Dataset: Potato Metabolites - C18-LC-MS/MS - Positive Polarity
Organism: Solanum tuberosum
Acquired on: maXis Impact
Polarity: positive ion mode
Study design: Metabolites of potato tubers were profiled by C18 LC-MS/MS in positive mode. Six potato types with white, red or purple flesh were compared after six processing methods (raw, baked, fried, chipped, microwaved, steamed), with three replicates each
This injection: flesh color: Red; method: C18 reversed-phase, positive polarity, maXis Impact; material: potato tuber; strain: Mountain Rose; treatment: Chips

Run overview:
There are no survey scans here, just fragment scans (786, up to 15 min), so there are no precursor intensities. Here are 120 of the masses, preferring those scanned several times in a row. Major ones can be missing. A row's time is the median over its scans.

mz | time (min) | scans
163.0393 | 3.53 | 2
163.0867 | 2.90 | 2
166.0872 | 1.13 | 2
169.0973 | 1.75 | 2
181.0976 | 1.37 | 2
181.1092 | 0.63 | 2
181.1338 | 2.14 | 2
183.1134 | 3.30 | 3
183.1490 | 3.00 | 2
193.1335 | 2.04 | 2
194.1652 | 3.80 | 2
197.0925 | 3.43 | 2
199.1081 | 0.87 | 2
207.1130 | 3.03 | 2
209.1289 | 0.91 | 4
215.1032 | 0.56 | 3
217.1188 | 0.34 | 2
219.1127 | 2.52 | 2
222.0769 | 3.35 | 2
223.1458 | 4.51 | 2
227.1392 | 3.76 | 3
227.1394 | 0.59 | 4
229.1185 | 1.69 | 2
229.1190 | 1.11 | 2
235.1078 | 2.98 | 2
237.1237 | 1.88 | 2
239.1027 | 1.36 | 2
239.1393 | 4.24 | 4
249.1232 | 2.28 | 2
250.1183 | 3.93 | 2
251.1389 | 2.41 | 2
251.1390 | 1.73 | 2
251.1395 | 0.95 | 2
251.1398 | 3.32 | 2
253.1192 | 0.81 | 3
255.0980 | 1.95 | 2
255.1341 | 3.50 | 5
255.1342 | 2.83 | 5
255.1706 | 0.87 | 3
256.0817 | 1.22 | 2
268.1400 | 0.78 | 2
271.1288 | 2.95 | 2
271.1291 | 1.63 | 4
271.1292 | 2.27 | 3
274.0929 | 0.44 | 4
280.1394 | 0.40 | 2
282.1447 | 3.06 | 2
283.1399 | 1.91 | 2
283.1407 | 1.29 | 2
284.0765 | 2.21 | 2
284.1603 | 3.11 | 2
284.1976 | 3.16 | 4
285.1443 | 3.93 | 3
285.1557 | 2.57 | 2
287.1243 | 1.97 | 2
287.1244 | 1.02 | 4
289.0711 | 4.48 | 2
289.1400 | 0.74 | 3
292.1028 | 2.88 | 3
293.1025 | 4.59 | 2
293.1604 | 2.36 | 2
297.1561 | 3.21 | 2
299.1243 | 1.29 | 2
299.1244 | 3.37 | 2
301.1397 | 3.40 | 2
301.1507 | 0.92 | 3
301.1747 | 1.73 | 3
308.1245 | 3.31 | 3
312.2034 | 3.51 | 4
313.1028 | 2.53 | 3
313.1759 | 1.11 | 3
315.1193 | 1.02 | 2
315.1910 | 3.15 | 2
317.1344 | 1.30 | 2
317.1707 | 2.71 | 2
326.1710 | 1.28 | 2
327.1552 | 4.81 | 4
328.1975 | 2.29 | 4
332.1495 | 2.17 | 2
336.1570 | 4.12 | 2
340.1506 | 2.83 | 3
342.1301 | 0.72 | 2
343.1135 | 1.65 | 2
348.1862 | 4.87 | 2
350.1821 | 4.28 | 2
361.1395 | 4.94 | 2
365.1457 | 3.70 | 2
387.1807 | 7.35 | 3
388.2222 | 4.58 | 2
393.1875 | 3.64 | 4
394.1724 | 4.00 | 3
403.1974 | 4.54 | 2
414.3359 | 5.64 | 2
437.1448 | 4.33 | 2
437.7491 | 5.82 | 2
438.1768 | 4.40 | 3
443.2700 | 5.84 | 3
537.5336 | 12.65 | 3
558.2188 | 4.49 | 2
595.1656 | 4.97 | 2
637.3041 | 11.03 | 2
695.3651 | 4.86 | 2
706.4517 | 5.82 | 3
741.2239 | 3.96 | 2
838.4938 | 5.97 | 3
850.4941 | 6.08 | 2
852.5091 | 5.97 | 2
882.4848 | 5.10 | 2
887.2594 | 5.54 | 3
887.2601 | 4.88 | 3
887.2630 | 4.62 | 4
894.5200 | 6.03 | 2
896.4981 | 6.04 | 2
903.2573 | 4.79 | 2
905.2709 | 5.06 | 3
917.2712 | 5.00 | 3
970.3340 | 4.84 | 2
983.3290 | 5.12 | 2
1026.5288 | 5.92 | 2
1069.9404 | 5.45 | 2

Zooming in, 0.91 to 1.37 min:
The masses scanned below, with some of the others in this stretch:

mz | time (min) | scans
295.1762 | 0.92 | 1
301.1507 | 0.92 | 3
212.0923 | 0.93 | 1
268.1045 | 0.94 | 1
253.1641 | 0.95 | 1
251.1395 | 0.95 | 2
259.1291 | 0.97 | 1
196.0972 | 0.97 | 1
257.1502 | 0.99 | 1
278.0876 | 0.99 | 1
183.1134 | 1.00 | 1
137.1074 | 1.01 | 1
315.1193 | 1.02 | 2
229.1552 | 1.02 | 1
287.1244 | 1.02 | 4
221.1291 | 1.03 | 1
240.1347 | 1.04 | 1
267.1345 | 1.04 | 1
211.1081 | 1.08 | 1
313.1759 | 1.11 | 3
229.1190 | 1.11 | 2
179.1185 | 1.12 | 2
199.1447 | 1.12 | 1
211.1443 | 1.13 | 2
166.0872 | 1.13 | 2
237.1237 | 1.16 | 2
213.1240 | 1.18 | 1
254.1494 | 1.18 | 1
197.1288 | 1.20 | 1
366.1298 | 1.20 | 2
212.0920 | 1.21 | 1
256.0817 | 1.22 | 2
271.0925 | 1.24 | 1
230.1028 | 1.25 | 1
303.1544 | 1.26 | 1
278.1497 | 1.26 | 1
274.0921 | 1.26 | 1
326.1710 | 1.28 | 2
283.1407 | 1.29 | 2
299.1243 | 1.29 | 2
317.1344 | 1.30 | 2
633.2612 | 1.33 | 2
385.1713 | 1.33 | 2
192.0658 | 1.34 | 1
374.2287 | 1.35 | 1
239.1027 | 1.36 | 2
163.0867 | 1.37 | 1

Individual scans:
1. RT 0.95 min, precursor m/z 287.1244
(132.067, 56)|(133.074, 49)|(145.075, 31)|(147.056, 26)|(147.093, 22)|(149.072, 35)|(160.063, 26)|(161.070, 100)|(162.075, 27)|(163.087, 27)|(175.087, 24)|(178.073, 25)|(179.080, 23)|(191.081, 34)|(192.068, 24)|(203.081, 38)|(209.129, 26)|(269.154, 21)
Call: Ion C12H19N2O6+, likely [M+H]+ of C12H18N2O6; structure open. This scan alone may not settle the call. Estimated probability 0.82.
Annotated peaks:
  m/z 209.129 C11H17N2O2+ (loss of CH2O4)
  m/z 203.081 C11H11N2O2+
  m/z 191.081 C10H11N2O2+
  m/z 179.080 C9H11N2O2+
  m/z 178.073 C9H10N2O2+•
  m/z 175.087 C10H11N2O+
  m/z 163.087 C9H11N2O+
  m/z 161.070 C9H9N2O+
  m/z 160.063 C9H8N2O+•
  m/z 149.072 C8H9N2O+
  m/z 147.056 C8H7N2O+
  m/z 145.075 C9H9N2+
  m/z 132.067 C8H8N2+•

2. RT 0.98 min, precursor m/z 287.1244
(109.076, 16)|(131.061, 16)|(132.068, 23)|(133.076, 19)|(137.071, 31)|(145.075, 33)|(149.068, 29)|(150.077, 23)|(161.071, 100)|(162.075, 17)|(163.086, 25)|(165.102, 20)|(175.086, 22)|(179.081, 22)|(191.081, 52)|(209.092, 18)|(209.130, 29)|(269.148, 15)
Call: Ion C12H19N2O6+, likely [M+H]+ of C12H18N2O6; structure open. Estimated probability 0.94.
Annotated peaks:
  m/z 209.092 C10H13N2O3+ (loss of C2H6O3)
  m/z 191.081 C10H11N2O2+
  m/z 179.081 C9H11N2O2+
  m/z 175.086 C10H11N2O+
  m/z 165.102 C9H13N2O+
  m/z 163.086 C9H11N2O+
  m/z 161.071 C9H9N2O+
  m/z 145.075 C9H9N2+
  m/z 137.071 C7H9N2O+
  m/z 133.076 C8H9N2+
  m/z 132.068 C8H8N2+•
  m/z 131.061 C8H7N2+
  m/z 109.076 C6H9N2+

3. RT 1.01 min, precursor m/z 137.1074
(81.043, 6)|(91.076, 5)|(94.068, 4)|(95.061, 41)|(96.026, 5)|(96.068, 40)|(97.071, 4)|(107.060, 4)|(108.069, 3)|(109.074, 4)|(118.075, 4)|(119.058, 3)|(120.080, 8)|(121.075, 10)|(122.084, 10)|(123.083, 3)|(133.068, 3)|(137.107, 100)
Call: Ion C8H13N2+, likely [M+H]+ of C8H12N2; structure open. Estimated probability 0.84.
Annotated peaks:
  m/z 137.107 C8H13N2+ precursor
  m/z 122.084 C7H10N2+•
  m/z 121.075 C7H9N2+ (loss of CH4)
  m/z 120.080 C8H10N+ (loss of NH3)
  m/z 107.060 C6H7N2+ (loss of C2H6)
  m/z 95.061 C5H7N2+ (loss of C3H6)

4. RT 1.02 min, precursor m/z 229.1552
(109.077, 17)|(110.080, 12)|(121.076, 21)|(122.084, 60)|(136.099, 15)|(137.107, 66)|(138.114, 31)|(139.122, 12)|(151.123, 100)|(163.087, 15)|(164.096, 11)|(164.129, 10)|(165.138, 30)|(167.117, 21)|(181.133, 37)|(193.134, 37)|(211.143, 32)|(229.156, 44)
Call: Ion C11H21N2O3+, likely [M+H]+ of C11H20N2O3; structure open. Estimated probability 0.98.
Annotated peaks:
  m/z 229.156 C11H21N2O3+ precursor
  m/z 211.143 C11H19N2O2+ (loss of H2O)
  m/z 193.134 C11H17N2O+ (loss of 2 H2O)
  m/z 181.133 C10H17N2O+ (loss of CH4O2)
  m/z 167.117 C9H15N2O+ (loss of C2H6O2)
  m/z 165.138 C10H17N2+ (loss of CH2O2 + H2O)
  m/z 163.087 C9H11N2O+
  m/z 151.123 C9H15N2+ (loss of C2H6O3)
  m/z 139.122 C8H15N2+ (loss of C3H6O3)
  m/z 137.107 C8H13N2+ (loss of C3H8O3)
  m/z 136.099 C8H12N2+•
  m/z 122.084 C7H10N2+•
  m/z 121.076 C7H9N2+
  m/z 109.077 C6H9N2+

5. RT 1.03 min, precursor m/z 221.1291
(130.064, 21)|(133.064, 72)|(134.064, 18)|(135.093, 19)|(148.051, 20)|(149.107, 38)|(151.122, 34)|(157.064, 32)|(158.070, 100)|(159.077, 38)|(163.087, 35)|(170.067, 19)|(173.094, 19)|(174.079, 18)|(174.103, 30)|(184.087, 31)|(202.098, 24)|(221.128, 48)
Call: Ion formula probably C12H17N2O2+. This scan alone may not settle the call.

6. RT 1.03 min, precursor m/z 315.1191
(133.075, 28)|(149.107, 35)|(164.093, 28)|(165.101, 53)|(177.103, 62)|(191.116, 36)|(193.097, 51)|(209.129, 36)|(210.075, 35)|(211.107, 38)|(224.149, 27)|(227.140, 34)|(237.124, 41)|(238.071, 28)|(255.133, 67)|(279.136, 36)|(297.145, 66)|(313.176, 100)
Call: Likely calcium adduct ion: CaC10H24N2O5Na+. Estimated probability 0.53.

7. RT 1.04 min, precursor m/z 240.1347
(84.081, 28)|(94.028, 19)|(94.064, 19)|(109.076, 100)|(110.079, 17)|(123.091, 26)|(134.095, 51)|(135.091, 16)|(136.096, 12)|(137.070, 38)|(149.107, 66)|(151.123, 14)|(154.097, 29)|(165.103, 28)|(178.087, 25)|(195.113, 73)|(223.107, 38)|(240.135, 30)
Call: Formula only (level 4): C11H17N3O3, [M+H]+.
Annotated peaks:
  m/z 240.135 C11H18N3O3+ precursor
  m/z 223.107 C11H15N2O3+ (loss of NH3)
  m/z 195.113 C10H15N2O2+ (loss of CH3NO)
  m/z 178.087 C10H12NO2+ (loss of CH6N2O)
  m/z 165.103 C9H13N2O+ (loss of C2H5NO2)
  m/z 154.097 C7H12N3O+ (loss of C4H6O2)
  m/z 151.123 C9H15N2+ (loss of C2H3NO3)
  m/z 149.107 C9H13N2+ (loss of C2H5NO3)
  m/z 137.070 C7H9N2O+
  m/z 136.096 C5H14NO3+
  m/z 134.095 C9H12N+
  m/z 123.091 C7H11N2+
  m/z 109.076 C6H9N2+
  m/z 94.064 C6H8N+
  m/z 94.028 C5H4NO+
  m/z 84.081 C5H10N+

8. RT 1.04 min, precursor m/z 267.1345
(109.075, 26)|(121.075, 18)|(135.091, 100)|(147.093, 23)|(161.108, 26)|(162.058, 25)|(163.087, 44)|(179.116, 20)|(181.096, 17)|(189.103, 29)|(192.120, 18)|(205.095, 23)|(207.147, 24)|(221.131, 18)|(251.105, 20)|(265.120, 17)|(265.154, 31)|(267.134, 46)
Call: Ion formula probably C13H19N2O4+. Estimated probability 0.57.
Annotated peaks:
  m/z 267.134 C13H19N2O4+ precursor
  m/z 205.095 C11H13N2O2+ (loss of C2H6O2)
  m/z 189.103 C11H13N2O+ (loss of C2H6O3)
  m/z 181.096 C9H13N2O2+ (loss of C4H6O2)
  m/z 163.087 C9H11N2O+
  m/z 161.108 C10H13N2+
  m/z 121.075 C7H9N2+
  m/z 109.075 C6H9N2+

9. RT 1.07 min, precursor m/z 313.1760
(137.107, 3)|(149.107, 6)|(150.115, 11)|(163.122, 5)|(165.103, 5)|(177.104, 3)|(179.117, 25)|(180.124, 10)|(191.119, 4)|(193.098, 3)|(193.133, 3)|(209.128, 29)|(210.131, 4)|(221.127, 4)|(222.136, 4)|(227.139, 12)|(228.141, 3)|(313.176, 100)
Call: By mass alone: 149.107 C9H13N2+, 137.107 C8H13N2+. Candidate ion formulas, none certain: C15H25N2O5+ 0.44. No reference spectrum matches.

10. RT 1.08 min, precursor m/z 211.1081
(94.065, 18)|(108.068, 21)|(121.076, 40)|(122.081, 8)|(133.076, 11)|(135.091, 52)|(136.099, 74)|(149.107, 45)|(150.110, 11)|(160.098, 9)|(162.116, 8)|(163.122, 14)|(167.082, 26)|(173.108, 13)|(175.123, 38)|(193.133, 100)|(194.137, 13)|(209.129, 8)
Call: Ion C10H15N2O3+, likely [M+H]+ of C10H14N2O3; structure open. Estimated probability 0.82.
Annotated peaks:
  m/z 167.082 C8H11N2O2+ (loss of C2H4O)
  m/z 149.107 C9H13N2+ (loss of CH2O3)
  m/z 136.099 C8H12N2+•
  m/z 133.076 C8H9N2+ (loss of C2H6O3)
  m/z 121.076 C7H9N2+ (loss of C3H6O3)
  m/z 108.068 C6H8N2+•
  m/z 94.065 C6H8N+

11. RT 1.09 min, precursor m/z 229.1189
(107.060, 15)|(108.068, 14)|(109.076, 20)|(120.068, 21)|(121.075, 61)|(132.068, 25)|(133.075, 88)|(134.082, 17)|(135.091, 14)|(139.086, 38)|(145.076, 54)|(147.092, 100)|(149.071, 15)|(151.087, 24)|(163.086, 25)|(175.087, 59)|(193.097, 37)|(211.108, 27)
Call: Ion C10H17N2O4+, likely [M+H]+ of C10H16N2O4; structure open. Estimated probability 1.00. Likely class: Diazines.
Annotated peaks:
  m/z 211.108 C10H15N2O3+ (loss of H2O)
  m/z 193.097 C10H13N2O2+ (loss of 2 H2O)
  m/z 175.087 C10H11N2O+ (loss of 3 H2O)
  m/z 163.086 C9H11N2O+
  m/z 151.087 C8H11N2O+ (loss of C2H6O3)
  m/z 149.071 C8H9N2O+
  m/z 145.076 C9H9N2+
  m/z 139.086 C7H11N2O+ (loss of C3H6O3)
  m/z 134.082 C5H12NO3+ (loss of C5H5NO)
  m/z 133.075 C8H9N2+
  m/z 132.068 C8H8N2+•
  m/z 121.075 C7H9N2+
  m/z 120.068 C7H8N2+•
  m/z 109.076 C6H9N2+
  m/z 108.068 C6H8N2+•
  m/z 107.060 C6H7N2+

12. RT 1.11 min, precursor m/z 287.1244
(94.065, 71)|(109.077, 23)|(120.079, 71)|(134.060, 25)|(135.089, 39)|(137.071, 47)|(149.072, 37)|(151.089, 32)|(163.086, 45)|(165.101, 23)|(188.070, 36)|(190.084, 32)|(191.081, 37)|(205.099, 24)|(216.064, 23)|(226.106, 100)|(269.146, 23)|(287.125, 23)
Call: Ion C12H19N2O6+, likely [M+H]+ of C12H18N2O6; structure open. Estimated probability 0.90.
Annotated peaks:
  m/z 287.125 C12H19N2O6+ precursor
  m/z 226.106 C11H16NO4+ (loss of CH3NO2)
  m/z 216.064 C12H10NO3+
  m/z 191.081 C10H11N2O2+
  m/z 188.070 C11H10NO2+
  m/z 165.101 C9H13N2O+
  m/z 163.086 C9H11N2O+
  m/z 137.071 C7H9N2O+
  m/z 134.060 C8H8NO+
  m/z 109.077 C6H9N2+
  m/z 94.065 C6H8N+

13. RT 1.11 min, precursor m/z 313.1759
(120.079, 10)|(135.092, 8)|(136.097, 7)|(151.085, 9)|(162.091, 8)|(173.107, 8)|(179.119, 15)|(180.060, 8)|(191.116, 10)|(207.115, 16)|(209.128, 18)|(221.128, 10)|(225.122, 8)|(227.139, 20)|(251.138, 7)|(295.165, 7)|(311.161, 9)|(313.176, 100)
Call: Neutral losses: H2O to 295.165. By mass alone: 136.097 C5H14NO3+. No confident formula. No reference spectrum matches.

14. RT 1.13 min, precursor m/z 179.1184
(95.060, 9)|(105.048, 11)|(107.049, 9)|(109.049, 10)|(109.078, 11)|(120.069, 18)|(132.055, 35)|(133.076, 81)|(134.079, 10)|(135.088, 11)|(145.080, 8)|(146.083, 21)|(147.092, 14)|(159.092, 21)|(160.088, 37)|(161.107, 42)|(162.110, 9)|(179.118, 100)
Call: Composition C10H15N2O+; not identified further. Estimated probability 0.99.
Annotated peaks:
  m/z 179.118 C10H15N2O+ precursor
  m/z 161.107 C10H13N2+ (loss of H2O)
  m/z 146.083 C9H10N2+•
  m/z 133.076 C8H9N2+ (loss of C2H6O)
  m/z 120.069 C7H8N2+•
  m/z 107.049 C7H7O+ (loss of C3H8N2)
  m/z 95.060 C5H7N2+ (loss of C5H8O)

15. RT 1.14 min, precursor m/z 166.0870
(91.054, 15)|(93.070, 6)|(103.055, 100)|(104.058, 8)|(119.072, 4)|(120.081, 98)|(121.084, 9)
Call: [M+H]+, C9H11NO2, NC(Cc1ccccc1)C(=O)O, Phenylalanine [level 2]. Class: Organic acids and derivatives / Carboxylic acids and derivatives.
Annotated peaks:
  m/z 120.081 C8H10N+ phenylalanine immonium
  m/z 103.055 C8H7+ (loss of CH5NO2)
  m/z 93.070 C7H9+ (loss of C2H3NO2)
  m/z 91.054 C7H7+ benzyl/tropylium

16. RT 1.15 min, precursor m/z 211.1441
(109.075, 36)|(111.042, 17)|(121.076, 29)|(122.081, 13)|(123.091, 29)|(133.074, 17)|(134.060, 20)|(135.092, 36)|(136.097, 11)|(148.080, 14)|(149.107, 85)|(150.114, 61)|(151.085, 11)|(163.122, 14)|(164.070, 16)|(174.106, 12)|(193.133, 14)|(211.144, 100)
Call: Ion C11H19N2O2+, likely [M+H]+ of C11H18N2O2; structure open. Estimated probability 0.79.
Annotated peaks:
  m/z 211.144 C11H19N2O2+ precursor
  m/z 193.133 C11H17N2O+ (loss of H2O)
  m/z 163.122 C10H15N2+ (loss of CH4O2)
  m/z 150.114 C9H14N2+•
  m/z 149.107 C9H13N2+ (loss of C2H6O2)
  m/z 134.060 C8H8NO+
  m/z 123.091 C7H11N2+ (loss of C4H8O2)
  m/z 121.076 C7H9N2+ (loss of C4H10O2)
  m/z 109.075 C6H9N2+

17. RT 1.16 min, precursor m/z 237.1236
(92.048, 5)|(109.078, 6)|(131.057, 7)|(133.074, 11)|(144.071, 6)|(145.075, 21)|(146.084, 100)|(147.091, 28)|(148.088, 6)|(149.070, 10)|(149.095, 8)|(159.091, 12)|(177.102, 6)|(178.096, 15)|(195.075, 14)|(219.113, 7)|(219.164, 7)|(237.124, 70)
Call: Ion C12H17N2O3+, likely [M+H]+ of C12H16N2O3; structure open. Estimated probability 0.78.
Annotated peaks:
  m/z 237.124 C12H17N2O3+ precursor
  m/z 219.113 C12H15N2O2+ (loss of H2O)
  m/z 195.075 C9H11N2O3+ (loss of C3H6)
  m/z 177.102 C10H13N2O+ (loss of C2H4O2)
  m/z 159.091 C10H11N2+ (loss of C2H6O3)
  m/z 149.095 C10H13O+ (loss of C2H4N2O2)
  m/z 149.070 C8H9N2O+ (loss of C4H8O2)
  m/z 146.084 C9H10N2+•
  m/z 145.075 C9H9N2+ (loss of C3H8O3)

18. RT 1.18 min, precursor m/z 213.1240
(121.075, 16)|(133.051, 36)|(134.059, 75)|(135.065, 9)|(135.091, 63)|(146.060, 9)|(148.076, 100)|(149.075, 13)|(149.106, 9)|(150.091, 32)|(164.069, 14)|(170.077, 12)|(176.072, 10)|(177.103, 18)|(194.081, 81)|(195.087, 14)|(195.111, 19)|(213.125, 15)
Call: Ion formula probably C10H17N2O3+. This scan alone may not settle the call.

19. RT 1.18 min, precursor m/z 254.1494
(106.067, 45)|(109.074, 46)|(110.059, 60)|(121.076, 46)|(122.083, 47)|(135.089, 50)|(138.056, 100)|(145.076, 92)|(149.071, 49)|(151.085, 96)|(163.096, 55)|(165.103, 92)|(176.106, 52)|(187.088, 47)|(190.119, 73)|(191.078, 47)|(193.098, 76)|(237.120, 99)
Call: Elutes with scan 17, and together they fit one molecule, C12H16N2O3, as [M+H]+ there and [M+NH4]+ here. That would make the ion C12H20N3O3+.
Annotated peaks:
  m/z 193.098 C10H13N2O2+ (loss of C2H7NO)
  m/z 190.119 C7H16N3O3+ (loss of C5H4)
  m/z 176.106 C11H14NO+ (loss of CH6N2O2)
  m/z 165.103 C9H13N2O+ (loss of C3H7NO2)
  m/z 151.085 C8H11N2O+
  m/z 149.071 C8H9N2O+
  m/z 145.076 C9H9N2+
  m/z 138.056 C7H8NO2+
  m/z 122.083 C7H10N2+•
  m/z 121.076 C7H9N2+
  m/z 110.059 C6H8NO+

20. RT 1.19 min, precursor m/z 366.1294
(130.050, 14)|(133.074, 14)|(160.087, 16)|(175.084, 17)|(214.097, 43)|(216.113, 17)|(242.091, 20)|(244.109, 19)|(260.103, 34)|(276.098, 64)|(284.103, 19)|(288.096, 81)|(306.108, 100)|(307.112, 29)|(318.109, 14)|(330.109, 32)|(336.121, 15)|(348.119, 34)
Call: Ion C16H20N3O7+, likely [M+H]+ of C16H19N3O7; structure open. Estimated probability 0.83.
Annotated peaks:
  m/z 348.119 C16H18N3O6+ (loss of H2O)
  m/z 336.121 C15H18N3O6+ (loss of CH2O)
  m/z 330.109 C16H16N3O5+ (loss of 2 H2O)
  m/z 318.109 C15H16N3O5+ (loss of CH4O2)
  m/z 306.108 C14H16N3O5+ (loss of C2H4O2)
  m/z 288.096 C14H14N3O4+ (loss of C2H6O3)
  m/z 284.103 C15H14N3O3+
  m/z 276.098 C13H14N3O4+ (loss of C3H6O3)
  m/z 260.103 C13H14N3O3+
  m/z 244.109 C13H14N3O2+
  m/z 242.091 C13H12N3O2+
  m/z 216.113 C12H14N3O+
  m/z 214.097 C12H12N3O+
  m/z 160.087 C9H10N3+
  m/z 130.050 C5H8NO3+

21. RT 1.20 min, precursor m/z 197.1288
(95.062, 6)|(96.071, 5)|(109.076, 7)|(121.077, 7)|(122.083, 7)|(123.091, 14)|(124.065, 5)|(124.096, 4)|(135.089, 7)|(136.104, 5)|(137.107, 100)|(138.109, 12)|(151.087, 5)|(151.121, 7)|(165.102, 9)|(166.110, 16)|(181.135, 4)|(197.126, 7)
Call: Ion C10H17N2O2+, likely [M+H]+ of C10H16N2O2; structure open. Estimated probability 0.82.
Annotated peaks:
  m/z 197.126 C10H17N2O2+ precursor
  m/z 166.110 C9H14N2O+•
  m/z 165.102 C9H13N2O+ (loss of CH4O)
  m/z 151.087 C8H11N2O+ (loss of C2H6O)
  m/z 137.107 C8H13N2+ (loss of C2H4O2)
  m/z 123.091 C7H11N2+ (loss of C3H6O2)
  m/z 109.076 C6H9N2+ (loss of C4H8O2)

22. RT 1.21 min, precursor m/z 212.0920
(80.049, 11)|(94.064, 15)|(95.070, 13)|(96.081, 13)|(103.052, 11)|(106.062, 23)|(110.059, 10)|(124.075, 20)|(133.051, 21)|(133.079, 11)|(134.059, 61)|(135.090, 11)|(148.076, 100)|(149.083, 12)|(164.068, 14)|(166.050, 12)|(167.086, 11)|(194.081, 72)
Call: Ion C10H14NO4+, likely [M+H]+ of C10H13NO4; structure open. Estimated probability 0.91.
Annotated peaks:
  m/z 194.081 C10H12NO3+ (loss of H2O)
  m/z 166.050 C8H8NO3+ (loss of C2H6O)
  m/z 149.083 C9H11NO+•
  m/z 148.076 C9H10NO+ (loss of CH2O2 + H2O)
  m/z 133.051 C5H9O4+ (loss of C5H5N)
  m/z 124.075 C7H10NO+ (loss of C3H4O3)
  m/z 110.059 C6H8NO+
  m/z 96.081 C6H10N+
  m/z 80.049 C5H6N+
Chance of each structure for C10H13NO4 [M+H]+:
  Cc1ncc(CCC(=O)O)c(CO)c1O, p=0.42
  Cc1ncc(CO)c(CCC(=O)O)c1O, p=0.08
  [4,5-bis(hydroxymethyl)-2-methyl-3-pyridinyl] acetate, CC(=O)Oc1c(C)ncc(CO)c1CO, p=0.04
  other, p=0.46

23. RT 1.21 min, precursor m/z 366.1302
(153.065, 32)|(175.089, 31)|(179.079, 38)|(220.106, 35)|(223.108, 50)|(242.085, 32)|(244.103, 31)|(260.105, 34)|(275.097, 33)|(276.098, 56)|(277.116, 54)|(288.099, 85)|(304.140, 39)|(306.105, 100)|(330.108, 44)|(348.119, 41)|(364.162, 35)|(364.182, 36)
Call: Ion C16H20N3O7+, likely [M+H]+ of C16H19N3O7; structure open. This scan alone may not settle the call. Estimated probability 0.82.
Annotated peaks:
  m/z 348.119 C16H18N3O6+ (loss of H2O)
  m/z 330.108 C16H16N3O5+ (loss of 2 H2O)
  m/z 277.116 C14H17N2O4+ (loss of C2H3NO3)
  m/z 276.098 C13H14N3O4+ (loss of C3H6O3)
  m/z 223.108 C11H15N2O3+
  m/z 153.065 C7H9N2O2+

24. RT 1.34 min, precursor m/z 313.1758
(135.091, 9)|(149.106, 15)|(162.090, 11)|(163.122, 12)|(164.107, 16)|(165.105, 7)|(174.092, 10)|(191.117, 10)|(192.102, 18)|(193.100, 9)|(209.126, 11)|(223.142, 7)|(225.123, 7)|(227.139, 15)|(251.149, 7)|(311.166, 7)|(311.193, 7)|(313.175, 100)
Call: Candidate ion formulas, none certain: C15H25N2O5+ 0.17. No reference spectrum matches.

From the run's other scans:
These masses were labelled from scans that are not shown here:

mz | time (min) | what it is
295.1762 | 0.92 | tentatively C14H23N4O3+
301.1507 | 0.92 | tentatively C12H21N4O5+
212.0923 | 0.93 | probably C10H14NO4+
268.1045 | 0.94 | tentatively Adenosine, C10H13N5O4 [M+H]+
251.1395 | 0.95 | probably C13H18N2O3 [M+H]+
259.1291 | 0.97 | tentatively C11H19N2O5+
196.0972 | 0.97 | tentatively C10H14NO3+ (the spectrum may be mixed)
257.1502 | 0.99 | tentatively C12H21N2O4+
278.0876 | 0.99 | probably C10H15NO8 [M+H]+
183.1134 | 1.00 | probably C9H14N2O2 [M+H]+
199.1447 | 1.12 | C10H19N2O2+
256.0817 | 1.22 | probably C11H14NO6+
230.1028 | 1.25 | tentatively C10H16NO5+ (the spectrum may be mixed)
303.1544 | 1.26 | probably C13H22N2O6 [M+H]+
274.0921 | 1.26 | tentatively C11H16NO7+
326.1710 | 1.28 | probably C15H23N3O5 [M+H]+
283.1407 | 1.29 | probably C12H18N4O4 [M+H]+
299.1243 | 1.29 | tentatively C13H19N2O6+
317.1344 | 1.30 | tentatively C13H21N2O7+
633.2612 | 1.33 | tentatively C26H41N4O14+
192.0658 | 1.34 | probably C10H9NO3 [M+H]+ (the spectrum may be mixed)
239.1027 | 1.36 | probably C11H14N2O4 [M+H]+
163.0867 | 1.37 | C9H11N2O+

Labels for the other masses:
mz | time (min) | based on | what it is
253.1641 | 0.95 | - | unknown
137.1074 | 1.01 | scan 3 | probably C8H12N2 [M+H]+
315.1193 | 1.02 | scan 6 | probably a calcium adduct ion
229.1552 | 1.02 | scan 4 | probably C11H20N2O3 [M+H]+
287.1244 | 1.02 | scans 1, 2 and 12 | probably C12H18N2O6 [M+H]+
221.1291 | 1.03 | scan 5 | tentatively C12H17N2O2+
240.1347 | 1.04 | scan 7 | probably C11H17N3O3 [M+H]+
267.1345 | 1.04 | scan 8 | tentatively C13H19N2O4+
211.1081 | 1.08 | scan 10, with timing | probably [M+H-H2O]+ of the molecule that gives 229.1190 (C10H16N2O4)
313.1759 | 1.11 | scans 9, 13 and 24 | unknown
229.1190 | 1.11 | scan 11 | probably C10H16N2O4 [M+H]+
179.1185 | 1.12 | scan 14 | C10H15N2O+
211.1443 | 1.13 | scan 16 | probably C11H18N2O2 [M+H]+
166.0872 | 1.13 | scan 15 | putatively Phenylalanine, C9H11NO2 [M+H]+
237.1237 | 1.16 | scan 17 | probably C12H16N2O3 [M+H]+
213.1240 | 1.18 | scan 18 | tentatively C10H17N2O3+
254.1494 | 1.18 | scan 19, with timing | probably [M+NH4]+ of the molecule that gives 237.1237 (C12H16N2O3)
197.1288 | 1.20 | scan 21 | probably C10H16N2O2 [M+H]+
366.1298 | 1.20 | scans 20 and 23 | probably C16H19N3O7 [M+H]+
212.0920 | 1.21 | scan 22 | probably C10H13NO4 [M+H]+
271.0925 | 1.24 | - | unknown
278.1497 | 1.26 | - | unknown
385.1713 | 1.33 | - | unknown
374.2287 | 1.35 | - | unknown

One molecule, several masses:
- At 1.11 min, 2 masses probably come from one molecule, C10H16N2O4: 229.1190 [M+H]+ and 211.1081 [M+H-H2O]+.
- At 1.16 min, 2 masses probably come from one molecule, C12H16N2O3: 237.1237 [M+H]+ and 254.1494 [M+NH4]+.